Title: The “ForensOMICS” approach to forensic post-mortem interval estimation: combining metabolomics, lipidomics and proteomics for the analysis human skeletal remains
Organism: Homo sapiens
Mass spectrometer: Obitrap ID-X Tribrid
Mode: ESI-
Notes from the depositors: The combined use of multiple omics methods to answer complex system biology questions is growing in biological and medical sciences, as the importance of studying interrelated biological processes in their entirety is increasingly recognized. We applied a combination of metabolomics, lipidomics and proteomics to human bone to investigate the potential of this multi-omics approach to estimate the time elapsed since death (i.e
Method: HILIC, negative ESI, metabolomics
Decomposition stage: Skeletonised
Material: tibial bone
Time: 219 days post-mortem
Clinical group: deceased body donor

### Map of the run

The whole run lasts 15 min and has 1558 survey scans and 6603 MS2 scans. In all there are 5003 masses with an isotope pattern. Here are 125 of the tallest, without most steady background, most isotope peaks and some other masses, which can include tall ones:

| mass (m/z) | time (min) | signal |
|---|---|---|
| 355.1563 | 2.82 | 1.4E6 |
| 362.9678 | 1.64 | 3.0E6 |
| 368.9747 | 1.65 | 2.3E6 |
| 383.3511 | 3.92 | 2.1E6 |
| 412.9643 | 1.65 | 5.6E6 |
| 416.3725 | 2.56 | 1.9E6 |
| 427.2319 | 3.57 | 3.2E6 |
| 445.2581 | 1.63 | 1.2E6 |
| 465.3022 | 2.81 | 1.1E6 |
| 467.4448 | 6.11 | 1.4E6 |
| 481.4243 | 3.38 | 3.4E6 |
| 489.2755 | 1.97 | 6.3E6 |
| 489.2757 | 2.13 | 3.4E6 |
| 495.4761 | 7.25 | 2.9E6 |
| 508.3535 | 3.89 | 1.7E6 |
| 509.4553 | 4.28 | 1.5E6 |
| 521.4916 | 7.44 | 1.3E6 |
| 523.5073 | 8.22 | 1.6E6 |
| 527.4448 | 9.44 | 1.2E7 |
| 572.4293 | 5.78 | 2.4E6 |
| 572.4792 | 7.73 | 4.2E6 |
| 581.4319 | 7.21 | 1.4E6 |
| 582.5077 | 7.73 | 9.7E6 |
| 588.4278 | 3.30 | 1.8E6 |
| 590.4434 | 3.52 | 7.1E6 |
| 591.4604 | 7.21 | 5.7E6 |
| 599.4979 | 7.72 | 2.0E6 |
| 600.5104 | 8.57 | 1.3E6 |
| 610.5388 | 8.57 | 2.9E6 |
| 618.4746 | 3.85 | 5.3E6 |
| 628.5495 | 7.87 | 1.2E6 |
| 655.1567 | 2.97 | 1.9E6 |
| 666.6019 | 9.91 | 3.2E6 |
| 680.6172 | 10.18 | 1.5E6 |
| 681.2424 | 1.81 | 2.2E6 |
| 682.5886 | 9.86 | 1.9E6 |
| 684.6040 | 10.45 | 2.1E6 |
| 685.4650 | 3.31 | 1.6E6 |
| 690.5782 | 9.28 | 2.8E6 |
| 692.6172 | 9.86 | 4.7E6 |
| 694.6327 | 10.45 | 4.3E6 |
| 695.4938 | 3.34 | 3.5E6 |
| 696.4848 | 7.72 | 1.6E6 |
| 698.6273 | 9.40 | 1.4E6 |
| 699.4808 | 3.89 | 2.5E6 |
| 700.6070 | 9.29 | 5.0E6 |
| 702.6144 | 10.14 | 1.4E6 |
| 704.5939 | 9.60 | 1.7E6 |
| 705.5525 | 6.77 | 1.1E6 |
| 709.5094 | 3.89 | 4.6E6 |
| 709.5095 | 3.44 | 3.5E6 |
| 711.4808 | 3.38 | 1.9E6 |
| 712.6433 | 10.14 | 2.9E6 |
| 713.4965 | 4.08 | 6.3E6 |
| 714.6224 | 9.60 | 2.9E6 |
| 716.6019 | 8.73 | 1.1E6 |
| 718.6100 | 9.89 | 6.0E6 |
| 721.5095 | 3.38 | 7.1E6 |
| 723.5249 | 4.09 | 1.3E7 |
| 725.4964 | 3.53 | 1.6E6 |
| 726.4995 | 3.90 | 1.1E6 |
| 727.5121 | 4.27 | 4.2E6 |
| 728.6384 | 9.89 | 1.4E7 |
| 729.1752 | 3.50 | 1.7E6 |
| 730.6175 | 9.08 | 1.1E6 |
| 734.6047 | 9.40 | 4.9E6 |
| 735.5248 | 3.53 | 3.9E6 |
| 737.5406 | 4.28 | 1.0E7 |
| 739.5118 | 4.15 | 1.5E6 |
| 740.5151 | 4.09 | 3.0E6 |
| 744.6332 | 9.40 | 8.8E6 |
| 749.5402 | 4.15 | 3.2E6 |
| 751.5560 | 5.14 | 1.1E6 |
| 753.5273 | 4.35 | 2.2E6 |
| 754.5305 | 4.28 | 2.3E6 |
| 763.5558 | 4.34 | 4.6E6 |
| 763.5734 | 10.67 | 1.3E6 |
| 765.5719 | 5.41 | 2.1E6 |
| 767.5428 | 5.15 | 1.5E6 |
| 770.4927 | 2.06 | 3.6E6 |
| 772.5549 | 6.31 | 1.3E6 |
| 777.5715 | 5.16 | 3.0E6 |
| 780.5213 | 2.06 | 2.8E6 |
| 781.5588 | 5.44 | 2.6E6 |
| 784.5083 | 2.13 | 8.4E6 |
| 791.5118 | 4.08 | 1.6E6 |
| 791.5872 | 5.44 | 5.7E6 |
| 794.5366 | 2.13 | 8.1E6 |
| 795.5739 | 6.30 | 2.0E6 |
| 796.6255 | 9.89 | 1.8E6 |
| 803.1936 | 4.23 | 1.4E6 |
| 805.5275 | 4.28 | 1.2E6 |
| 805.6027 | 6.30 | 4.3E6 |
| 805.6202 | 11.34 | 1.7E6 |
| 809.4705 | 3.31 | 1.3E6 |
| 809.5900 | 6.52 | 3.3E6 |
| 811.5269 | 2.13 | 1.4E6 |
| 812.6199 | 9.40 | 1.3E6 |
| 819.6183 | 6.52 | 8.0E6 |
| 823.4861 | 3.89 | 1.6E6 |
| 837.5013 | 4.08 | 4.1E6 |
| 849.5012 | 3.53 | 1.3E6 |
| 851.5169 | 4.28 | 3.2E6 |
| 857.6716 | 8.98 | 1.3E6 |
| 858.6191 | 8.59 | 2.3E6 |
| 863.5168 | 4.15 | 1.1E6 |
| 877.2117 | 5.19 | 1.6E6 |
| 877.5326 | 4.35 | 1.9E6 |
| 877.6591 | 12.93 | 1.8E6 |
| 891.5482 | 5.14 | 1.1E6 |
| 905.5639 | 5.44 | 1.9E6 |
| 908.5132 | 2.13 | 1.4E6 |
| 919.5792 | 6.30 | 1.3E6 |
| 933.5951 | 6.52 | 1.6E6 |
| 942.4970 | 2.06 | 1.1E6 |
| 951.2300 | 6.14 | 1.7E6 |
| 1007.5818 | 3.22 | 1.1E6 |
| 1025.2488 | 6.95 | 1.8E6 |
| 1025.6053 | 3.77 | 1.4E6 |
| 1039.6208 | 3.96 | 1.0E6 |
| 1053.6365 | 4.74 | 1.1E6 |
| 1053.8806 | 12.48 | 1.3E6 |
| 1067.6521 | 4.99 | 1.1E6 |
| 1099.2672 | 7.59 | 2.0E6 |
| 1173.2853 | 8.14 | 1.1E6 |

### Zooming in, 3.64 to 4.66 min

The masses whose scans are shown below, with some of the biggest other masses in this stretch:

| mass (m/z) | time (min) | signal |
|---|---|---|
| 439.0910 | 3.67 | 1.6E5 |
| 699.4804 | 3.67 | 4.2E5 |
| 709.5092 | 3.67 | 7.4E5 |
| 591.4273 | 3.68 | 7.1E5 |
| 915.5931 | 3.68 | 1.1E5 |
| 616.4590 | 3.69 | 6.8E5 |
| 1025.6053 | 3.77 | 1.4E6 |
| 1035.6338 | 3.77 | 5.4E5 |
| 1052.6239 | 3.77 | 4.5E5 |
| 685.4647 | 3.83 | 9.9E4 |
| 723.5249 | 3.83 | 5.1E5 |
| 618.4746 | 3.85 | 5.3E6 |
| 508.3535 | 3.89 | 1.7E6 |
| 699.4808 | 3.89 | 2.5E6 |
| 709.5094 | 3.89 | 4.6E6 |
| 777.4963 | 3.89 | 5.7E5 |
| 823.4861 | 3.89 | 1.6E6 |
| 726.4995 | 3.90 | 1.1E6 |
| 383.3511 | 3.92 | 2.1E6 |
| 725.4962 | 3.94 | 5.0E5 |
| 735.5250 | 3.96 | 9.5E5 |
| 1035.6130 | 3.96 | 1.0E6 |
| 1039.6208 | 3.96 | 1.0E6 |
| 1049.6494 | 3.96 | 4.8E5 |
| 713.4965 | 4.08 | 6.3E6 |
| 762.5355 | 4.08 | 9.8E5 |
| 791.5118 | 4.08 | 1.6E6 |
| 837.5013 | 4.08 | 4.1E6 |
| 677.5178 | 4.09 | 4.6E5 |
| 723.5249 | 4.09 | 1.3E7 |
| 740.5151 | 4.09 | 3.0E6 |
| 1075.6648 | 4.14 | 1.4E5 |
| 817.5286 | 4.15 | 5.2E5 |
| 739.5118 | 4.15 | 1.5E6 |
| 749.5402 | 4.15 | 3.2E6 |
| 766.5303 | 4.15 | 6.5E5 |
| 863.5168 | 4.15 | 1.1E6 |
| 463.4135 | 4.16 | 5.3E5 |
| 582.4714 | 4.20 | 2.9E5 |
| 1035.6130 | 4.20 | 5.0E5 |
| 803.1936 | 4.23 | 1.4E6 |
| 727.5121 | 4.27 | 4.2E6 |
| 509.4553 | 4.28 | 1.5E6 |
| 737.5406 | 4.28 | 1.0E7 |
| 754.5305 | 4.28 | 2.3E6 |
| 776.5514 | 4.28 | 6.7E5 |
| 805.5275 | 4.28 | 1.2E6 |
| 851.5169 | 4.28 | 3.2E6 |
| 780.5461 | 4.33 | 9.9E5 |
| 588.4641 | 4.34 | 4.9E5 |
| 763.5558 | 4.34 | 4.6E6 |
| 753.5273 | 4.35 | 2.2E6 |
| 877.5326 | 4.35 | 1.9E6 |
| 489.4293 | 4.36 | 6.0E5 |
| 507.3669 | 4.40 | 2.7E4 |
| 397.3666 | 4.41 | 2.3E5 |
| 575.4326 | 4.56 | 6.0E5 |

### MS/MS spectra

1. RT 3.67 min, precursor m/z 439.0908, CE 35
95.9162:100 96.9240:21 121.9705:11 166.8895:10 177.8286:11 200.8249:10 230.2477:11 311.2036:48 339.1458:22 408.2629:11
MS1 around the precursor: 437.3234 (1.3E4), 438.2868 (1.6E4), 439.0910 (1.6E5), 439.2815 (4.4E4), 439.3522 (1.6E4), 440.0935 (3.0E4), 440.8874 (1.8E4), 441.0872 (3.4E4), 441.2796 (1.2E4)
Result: Likely inorganic or metal-containing ion. Confidence 0.65.

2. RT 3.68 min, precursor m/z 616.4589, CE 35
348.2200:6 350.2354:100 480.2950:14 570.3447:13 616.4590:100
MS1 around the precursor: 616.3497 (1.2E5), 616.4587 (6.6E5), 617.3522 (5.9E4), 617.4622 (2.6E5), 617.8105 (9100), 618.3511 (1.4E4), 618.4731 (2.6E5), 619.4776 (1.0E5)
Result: Ranked ion formulas (unconfirmed): C37H62NO6- 0.29.

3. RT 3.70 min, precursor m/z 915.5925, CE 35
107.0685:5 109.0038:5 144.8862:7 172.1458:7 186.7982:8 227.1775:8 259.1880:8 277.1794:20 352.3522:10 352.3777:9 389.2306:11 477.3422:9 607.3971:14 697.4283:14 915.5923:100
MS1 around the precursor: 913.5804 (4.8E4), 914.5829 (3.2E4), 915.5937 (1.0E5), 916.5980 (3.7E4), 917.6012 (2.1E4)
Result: [M-H]- of C56H84O10; best candidate, uncertain: CC(C)(C)c1cc(CCC(=O)OCC(CO)(COC(=O)CCc2cc(C(C)(C)C)c(O)c(C(C)(C)C)c2)COC(=O)CCc2cc(C(C)(C)C)c(O)c(C(C)(C)C)c2)cc(C(C)(C)C)c1O. This ion alone may not settle the call. Confidence 0.59.
Assigned peaks:
  915.5923 C56H83O10- (precursor)
  697.4283 C41H61O9-
  607.3971 C38H55O6-
  477.3422 C25H49O8-
  389.2306 C23H33O5-
  277.1794 C17H25O3-
  259.1880 C14H27O4-
  227.1775 C17H23-

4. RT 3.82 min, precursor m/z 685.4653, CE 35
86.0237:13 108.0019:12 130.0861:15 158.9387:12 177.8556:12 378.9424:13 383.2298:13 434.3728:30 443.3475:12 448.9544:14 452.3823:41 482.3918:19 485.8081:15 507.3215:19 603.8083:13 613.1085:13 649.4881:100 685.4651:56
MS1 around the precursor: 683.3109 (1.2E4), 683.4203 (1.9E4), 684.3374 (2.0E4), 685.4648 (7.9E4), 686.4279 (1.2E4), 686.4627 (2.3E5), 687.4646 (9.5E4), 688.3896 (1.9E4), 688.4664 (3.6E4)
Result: Neutral losses: HCl to 649.4881.

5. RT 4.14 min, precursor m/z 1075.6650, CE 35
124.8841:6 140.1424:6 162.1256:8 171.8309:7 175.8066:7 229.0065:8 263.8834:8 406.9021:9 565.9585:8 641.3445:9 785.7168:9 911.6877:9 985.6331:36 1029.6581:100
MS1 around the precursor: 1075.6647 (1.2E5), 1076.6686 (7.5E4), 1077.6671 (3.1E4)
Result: Neutral losses: CH2O2 to 1029.6581.

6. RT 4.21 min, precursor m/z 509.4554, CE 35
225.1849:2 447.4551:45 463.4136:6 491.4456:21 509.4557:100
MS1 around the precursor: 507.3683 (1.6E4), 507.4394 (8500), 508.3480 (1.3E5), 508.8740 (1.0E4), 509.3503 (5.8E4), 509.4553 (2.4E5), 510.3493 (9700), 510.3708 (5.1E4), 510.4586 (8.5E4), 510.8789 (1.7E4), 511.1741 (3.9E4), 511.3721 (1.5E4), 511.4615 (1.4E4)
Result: C32H61O4-; most likely C32H62O4 as [M-H]-. No structure assigned. Confidence 0.97. Class: Fatty Acyls.
Chance of each structure for C32H62O4 [M-H]-:
  30% dotriacontanedioic acid, O=C(O)CCCCCCCCCCCCCCCCCCCCCCCCCCCCCCC(=O)O
  4% 15,16-dimethyltriacontanedioic acid, CC(CCCCCCCCCCCCCC(=O)O)C(C)CCCCCCCCCCCCCC(=O)O
  66% something else
Assigned peaks:
  509.4557 C32H61O4- (precursor)
  491.4456 C32H59O3-
  463.4136 C30H55O3-
  447.4551 C31H59O-
  225.1849 C14H25O2-

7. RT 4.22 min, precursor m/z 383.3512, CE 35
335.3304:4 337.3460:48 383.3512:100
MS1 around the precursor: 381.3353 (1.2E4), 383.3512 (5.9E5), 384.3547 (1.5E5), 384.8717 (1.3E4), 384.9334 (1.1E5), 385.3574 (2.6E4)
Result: Ion formula C24H47O3-; adduct and structure open. Confidence 0.95.
Assigned peaks:
  383.3512 C24H47O3- (precursor)
  337.3460 C23H45O-
  335.3304 C23H43O-

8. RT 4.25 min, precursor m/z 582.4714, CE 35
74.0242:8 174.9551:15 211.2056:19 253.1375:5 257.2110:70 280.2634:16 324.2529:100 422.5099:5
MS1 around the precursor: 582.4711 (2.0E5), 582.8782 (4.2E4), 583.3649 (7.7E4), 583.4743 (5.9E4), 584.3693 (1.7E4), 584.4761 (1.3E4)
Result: Ion formula C34H64NO6-; adduct and structure open. Confidence 0.98. Class: Carboxylic acids and derivatives.
Assigned peaks:
  324.2529 C19H34NO3-
  280.2634 C18H34NO-
  257.2110 C15H29O3-
  211.2056 C14H27O-
  74.0242 C2H4NO2-

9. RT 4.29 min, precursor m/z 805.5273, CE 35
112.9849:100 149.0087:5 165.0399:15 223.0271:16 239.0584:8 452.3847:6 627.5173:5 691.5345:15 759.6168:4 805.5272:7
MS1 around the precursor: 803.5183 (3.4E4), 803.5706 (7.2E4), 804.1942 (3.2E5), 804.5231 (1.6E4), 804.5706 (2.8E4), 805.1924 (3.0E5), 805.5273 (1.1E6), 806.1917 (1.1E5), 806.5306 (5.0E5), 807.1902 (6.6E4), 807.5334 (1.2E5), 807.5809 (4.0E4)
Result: Ion formula C41H74N4NaO10-; adduct and structure open. This ion alone may not settle the call. Confidence 0.93.
Assigned peaks:
  805.5272 C41H74N4NaO10- (precursor)
  112.9849 C2H2NaO4-

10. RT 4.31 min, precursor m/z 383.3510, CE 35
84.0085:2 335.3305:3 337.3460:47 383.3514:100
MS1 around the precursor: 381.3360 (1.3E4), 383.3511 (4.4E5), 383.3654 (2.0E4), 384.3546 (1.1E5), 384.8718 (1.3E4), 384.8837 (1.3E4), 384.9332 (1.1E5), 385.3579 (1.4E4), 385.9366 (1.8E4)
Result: Ion formula C24H47O3-; adduct and structure open. Confidence 0.99. Class: Fatty Acyls.
Assigned peaks:
  383.3514 C24H47O3- (precursor)
  337.3460 C23H45O-
  335.3305 C23H43O-

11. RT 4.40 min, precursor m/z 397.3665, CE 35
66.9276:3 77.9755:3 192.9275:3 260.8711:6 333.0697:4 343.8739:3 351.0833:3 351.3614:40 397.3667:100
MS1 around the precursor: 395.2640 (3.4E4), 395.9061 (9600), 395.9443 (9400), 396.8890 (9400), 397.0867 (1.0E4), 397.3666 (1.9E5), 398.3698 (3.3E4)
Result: Ion formula probably C25H49O3-. Confidence 0.88. Class: Fatty Acyls.
Assigned peaks:
  397.3667 C25H49O3- (precursor)
  351.3614 C24H47O-

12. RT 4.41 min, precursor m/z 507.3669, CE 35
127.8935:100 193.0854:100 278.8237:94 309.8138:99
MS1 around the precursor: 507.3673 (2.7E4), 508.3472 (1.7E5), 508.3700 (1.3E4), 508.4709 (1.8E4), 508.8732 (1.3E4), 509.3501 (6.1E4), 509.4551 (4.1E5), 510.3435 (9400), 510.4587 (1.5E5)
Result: Ion formula C30H51O6-; adduct and structure open. This scan alone may not settle the call. Some main peaks are unassigned, so the spectrum may be mixed.

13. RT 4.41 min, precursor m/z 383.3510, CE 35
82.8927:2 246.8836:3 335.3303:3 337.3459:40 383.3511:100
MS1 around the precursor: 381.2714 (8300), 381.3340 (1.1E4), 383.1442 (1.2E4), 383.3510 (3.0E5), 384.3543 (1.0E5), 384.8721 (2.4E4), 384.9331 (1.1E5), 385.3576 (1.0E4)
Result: Ion formula probably C24H47O3-. Confidence 0.71.
Assigned peaks:
  383.3511 C24H47O3- (precursor)
  337.3459 C23H45O-
  335.3303 C23H43O-

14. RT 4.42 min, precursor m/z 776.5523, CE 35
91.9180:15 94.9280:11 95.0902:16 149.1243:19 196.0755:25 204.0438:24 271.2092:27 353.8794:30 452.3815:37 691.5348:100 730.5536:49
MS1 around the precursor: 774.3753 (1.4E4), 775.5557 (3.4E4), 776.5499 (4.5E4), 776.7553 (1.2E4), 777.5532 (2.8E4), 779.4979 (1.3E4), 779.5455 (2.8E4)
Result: A weak lead: HexCer 34:1;O4, C40H77NO10, [M+HCOO]-. Confidence 0.55.
Assigned peaks:
  691.5348 C38H75O10-
  196.0755 C13H10NO-

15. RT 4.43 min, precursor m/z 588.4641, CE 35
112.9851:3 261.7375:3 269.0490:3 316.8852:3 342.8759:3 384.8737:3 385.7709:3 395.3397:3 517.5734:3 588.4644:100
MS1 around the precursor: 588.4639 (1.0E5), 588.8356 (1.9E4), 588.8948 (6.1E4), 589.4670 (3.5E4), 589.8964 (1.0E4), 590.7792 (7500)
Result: Ion formula C33H66NO5S-; adduct and structure open. This scan alone may not settle the call.

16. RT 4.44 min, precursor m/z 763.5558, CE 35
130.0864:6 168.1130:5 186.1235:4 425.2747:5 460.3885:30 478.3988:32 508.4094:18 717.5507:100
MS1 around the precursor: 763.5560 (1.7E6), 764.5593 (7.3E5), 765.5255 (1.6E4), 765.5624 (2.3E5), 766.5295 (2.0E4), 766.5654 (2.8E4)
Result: Ion formula probably C42H75N4O8-. Confidence 0.55.
Assigned peaks:
  717.5507 C41H73N4O6-
  460.3885 C28H50N3O2-
  425.2747 C21H37N4O5-
  186.1235 C8H16N3O2-
  168.1130 C8H14N3O-
  130.0864 C6H12NO2-

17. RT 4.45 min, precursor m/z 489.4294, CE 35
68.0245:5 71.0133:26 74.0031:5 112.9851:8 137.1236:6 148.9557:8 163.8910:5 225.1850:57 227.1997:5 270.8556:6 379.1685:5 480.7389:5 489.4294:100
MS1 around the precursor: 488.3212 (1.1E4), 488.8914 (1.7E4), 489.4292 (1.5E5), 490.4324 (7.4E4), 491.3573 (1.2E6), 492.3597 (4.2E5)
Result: Ion formula probably C32H57O3-. This scan alone may not settle the call. Confidence 0.89.
Assigned peaks:
  489.4294 C32H57O3- (precursor)
  227.1997 C14H27O2-
  225.1850 C14H25O2-
  71.0133 C3H3O2-

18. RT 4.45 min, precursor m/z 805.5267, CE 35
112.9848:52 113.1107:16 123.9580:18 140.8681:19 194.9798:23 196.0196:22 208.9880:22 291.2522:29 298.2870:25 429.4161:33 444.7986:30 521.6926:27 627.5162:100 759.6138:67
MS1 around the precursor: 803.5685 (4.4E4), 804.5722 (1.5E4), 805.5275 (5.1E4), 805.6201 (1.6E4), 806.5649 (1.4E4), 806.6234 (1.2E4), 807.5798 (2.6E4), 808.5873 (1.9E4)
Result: Ion formula probably C41H74N4NaO10-. This ion alone may not settle the call.

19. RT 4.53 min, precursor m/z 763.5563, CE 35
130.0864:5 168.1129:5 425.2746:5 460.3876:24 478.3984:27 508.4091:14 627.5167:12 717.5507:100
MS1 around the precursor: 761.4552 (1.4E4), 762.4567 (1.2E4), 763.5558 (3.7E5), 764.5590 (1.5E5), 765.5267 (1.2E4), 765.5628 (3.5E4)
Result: Ion formula probably C42H75N4O8-. Confidence 0.55.
Assigned peaks:
  717.5507 C41H73N4O6-
  478.3984 C28H52N3O3-
  460.3876 C28H50N3O2-
  425.2746 C21H37N4O5-
  168.1129 C8H14N3O-
  130.0864 C6H12NO2-

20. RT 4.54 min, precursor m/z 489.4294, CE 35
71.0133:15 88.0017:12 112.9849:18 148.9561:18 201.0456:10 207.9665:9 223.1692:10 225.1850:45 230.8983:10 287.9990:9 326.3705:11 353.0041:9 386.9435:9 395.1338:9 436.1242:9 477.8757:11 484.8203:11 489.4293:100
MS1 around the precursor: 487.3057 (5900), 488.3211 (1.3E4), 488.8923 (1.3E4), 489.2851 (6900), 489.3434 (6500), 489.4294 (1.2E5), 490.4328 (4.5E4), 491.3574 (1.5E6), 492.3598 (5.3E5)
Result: Ion formula probably C32H57O3-. This scan alone may not settle the call.

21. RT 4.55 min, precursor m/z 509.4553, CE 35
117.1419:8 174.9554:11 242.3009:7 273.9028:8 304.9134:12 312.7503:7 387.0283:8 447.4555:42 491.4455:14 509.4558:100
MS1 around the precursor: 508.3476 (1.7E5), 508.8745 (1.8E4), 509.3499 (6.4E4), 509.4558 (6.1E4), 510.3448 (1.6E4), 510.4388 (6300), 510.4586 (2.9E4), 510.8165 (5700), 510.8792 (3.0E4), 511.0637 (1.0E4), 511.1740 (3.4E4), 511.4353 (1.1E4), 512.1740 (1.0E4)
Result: C32H61O4-; most likely C32H62O4 as [M-H]-. No structure assigned. The spectrum may be mixed.

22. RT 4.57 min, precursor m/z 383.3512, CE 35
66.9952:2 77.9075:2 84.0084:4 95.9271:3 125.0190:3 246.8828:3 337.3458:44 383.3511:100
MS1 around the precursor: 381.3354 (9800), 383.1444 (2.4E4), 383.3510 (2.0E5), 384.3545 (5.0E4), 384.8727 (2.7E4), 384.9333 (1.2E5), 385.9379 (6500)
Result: Ion formula C24H47O3-; adduct and structure open. Confidence 0.98. Class: Fatty Acyls. This scan alone may not settle the call.
Assigned peaks:
  383.3511 C24H47O3- (precursor)
  337.3458 C23H45O-

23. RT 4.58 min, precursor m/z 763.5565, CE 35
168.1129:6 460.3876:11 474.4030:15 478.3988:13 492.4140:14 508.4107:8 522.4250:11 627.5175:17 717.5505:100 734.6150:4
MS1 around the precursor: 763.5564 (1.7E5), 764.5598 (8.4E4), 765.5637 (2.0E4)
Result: Ion formula probably C40H80N2O9P-. This scan alone may not settle the call. Confidence 0.76.
Assigned peaks:
  717.5505 C39H78N2O7P-
  522.4250 C28H61NO5P-
  508.4107 C27H59NO5P-
  492.4140 C27H59NO4P-
  478.3988 C26H57NO4P-
  460.3876 C26H55NO3P-

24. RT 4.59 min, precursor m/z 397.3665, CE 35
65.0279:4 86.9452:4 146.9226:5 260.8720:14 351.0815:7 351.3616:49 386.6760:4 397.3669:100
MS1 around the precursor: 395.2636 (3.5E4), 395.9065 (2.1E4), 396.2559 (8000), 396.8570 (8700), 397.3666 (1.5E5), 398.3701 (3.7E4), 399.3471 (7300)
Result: Ion formula probably C25H49O3-. Confidence 0.88. Class: Fatty Acyls.
Assigned peaks:
  397.3669 C25H49O3- (precursor)
  351.3616 C24H47O-

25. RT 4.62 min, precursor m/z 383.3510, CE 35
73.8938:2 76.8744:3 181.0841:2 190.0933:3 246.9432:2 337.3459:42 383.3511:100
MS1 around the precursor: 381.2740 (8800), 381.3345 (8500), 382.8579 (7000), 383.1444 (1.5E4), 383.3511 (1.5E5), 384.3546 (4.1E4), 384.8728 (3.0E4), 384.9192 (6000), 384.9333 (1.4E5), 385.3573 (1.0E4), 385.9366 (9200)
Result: Ion formula probably C24H47O3-. Confidence 0.75.
Assigned peaks:
  383.3511 C24H47O3- (precursor)
  337.3459 C23H45O-

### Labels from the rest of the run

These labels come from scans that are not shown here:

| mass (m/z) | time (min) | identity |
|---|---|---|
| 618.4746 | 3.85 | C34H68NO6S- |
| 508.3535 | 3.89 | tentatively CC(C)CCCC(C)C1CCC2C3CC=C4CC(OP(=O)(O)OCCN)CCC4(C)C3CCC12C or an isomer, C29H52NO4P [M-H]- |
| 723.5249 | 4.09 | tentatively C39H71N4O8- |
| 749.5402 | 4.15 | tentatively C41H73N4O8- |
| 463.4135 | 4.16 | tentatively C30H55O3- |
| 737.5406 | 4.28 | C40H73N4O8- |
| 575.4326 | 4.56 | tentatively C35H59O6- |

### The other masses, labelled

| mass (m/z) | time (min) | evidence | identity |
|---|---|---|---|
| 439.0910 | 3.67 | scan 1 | probably an inorganic or metal-containing ion |
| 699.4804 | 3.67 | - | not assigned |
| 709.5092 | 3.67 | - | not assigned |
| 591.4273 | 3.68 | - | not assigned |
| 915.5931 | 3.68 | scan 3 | tentatively CC(C)(C)c1cc(CCC(=O)OCC(CO)(COC(=O)CCc2cc(C(C)(C)C)c(O)c(C(C)(C)C)c2)COC(=O)CCc2cc(C(C)(C)C)c(O)c(C(C)(C)C)c2)cc(C(C)(C)C)c1O, C56H84O10 [M-H]-, usually a lab contaminant |
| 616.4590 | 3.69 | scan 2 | not assigned |
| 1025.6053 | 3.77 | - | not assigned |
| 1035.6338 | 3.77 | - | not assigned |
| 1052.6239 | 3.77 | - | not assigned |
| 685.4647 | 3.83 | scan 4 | not assigned |
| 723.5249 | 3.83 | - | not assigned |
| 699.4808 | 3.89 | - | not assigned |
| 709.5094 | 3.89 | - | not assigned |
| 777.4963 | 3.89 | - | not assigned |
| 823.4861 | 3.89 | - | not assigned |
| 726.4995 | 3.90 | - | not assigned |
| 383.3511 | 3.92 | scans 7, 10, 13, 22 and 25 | C24H47O3- |
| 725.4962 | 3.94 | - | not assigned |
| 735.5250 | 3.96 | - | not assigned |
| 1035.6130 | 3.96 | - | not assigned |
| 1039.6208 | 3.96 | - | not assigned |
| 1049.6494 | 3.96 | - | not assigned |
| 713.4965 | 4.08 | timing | probably [M+Cl]- of the molecule that gives 723.5249 (tentatively C38H70N4O6) |
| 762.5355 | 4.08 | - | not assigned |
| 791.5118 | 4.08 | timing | probably [M+HCOO+HCOONa]- of the molecule that gives 723.5249 (tentatively C38H70N4O6) |
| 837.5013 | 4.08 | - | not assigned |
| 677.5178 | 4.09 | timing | probably [M-H]- of the molecule that gives 723.5249 (tentatively C38H70N4O6) |
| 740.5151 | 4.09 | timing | probably [M+NO3]- of the molecule that gives 723.5249 (tentatively C38H70N4O6) |
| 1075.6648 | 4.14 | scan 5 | not assigned |
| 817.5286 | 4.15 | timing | probably [M+HCOO+HCOONa]- of the molecule that gives 749.5402 (tentatively C40H72N4O6) |
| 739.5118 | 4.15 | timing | probably [M+Cl]- of the molecule that gives 749.5402 (tentatively C40H72N4O6) |
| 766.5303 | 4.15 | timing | probably [M+NO3]- of the molecule that gives 749.5402 (tentatively C40H72N4O6) |
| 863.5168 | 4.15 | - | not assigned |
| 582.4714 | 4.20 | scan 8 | C34H64NO6- |
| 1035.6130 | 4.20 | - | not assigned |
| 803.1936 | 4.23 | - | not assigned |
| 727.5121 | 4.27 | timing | probably [M+Cl]- of the molecule that gives 737.5406 (C39H72N4O6) |
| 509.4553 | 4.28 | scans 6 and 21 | probably C32H62O4 [M-H]- |
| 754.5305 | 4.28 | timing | probably [M+NO3]- of the molecule that gives 737.5406 (C39H72N4O6) |
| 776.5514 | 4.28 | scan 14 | tentatively HexCer 34:1;O4, C40H77NO10 [M+HCOO]- |
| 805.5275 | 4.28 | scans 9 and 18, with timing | probably [M+HCOO+HCOONa]- of the molecule that gives 737.5406 (C39H72N4O6) |
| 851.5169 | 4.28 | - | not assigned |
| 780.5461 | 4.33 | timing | probably [M+NO3]- of the molecule that gives 763.5558 (tentatively C41H74N4O6) |
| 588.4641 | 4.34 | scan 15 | probably C33H66NO5S- |
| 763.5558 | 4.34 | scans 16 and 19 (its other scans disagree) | tentatively C42H75N4O8-, which with 753.5273 and 780.5461 fits [M+HCOO]- of C41H74N4O6 |
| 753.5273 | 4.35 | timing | probably [M+Cl]- of the molecule that gives 763.5558 (tentatively C41H74N4O6) |
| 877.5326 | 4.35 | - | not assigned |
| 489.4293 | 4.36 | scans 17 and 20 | tentatively C32H57O3- |
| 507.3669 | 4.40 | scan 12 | probably C30H51O6- (the spectrum may be mixed) |
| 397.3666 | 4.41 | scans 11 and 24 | tentatively C25H49O3- |

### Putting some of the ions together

- At 4.09 min, 5 masses probably come from one molecule, C38H70N4O6: 723.5249 [M+HCOO]-, 677.5178 [M-H]-, 713.4965 [M+Cl]-, 740.5151 [M+NO3]- and 791.5118 [M+HCOO+HCOONa]-.
- At 4.15 min, 4 masses probably come from one molecule, C40H72N4O6: 749.5402 [M+HCOO]-, 739.5118 [M+Cl]-, 766.5303 [M+NO3]- and 817.5286 [M+HCOO+HCOONa]-.
- At 4.28 min, 4 masses probably come from one molecule, C39H72N4O6: 737.5406 [M+HCOO]-, 727.5121 [M+Cl]-, 754.5305 [M+NO3]- and 805.5275 [M+HCOO+HCOONa]-.
- At 4.34 min, 3 masses probably come from one molecule, C41H74N4O6: 763.5558 [M+HCOO]-, 753.5273 [M+Cl]- and 780.5461 [M+NO3]-.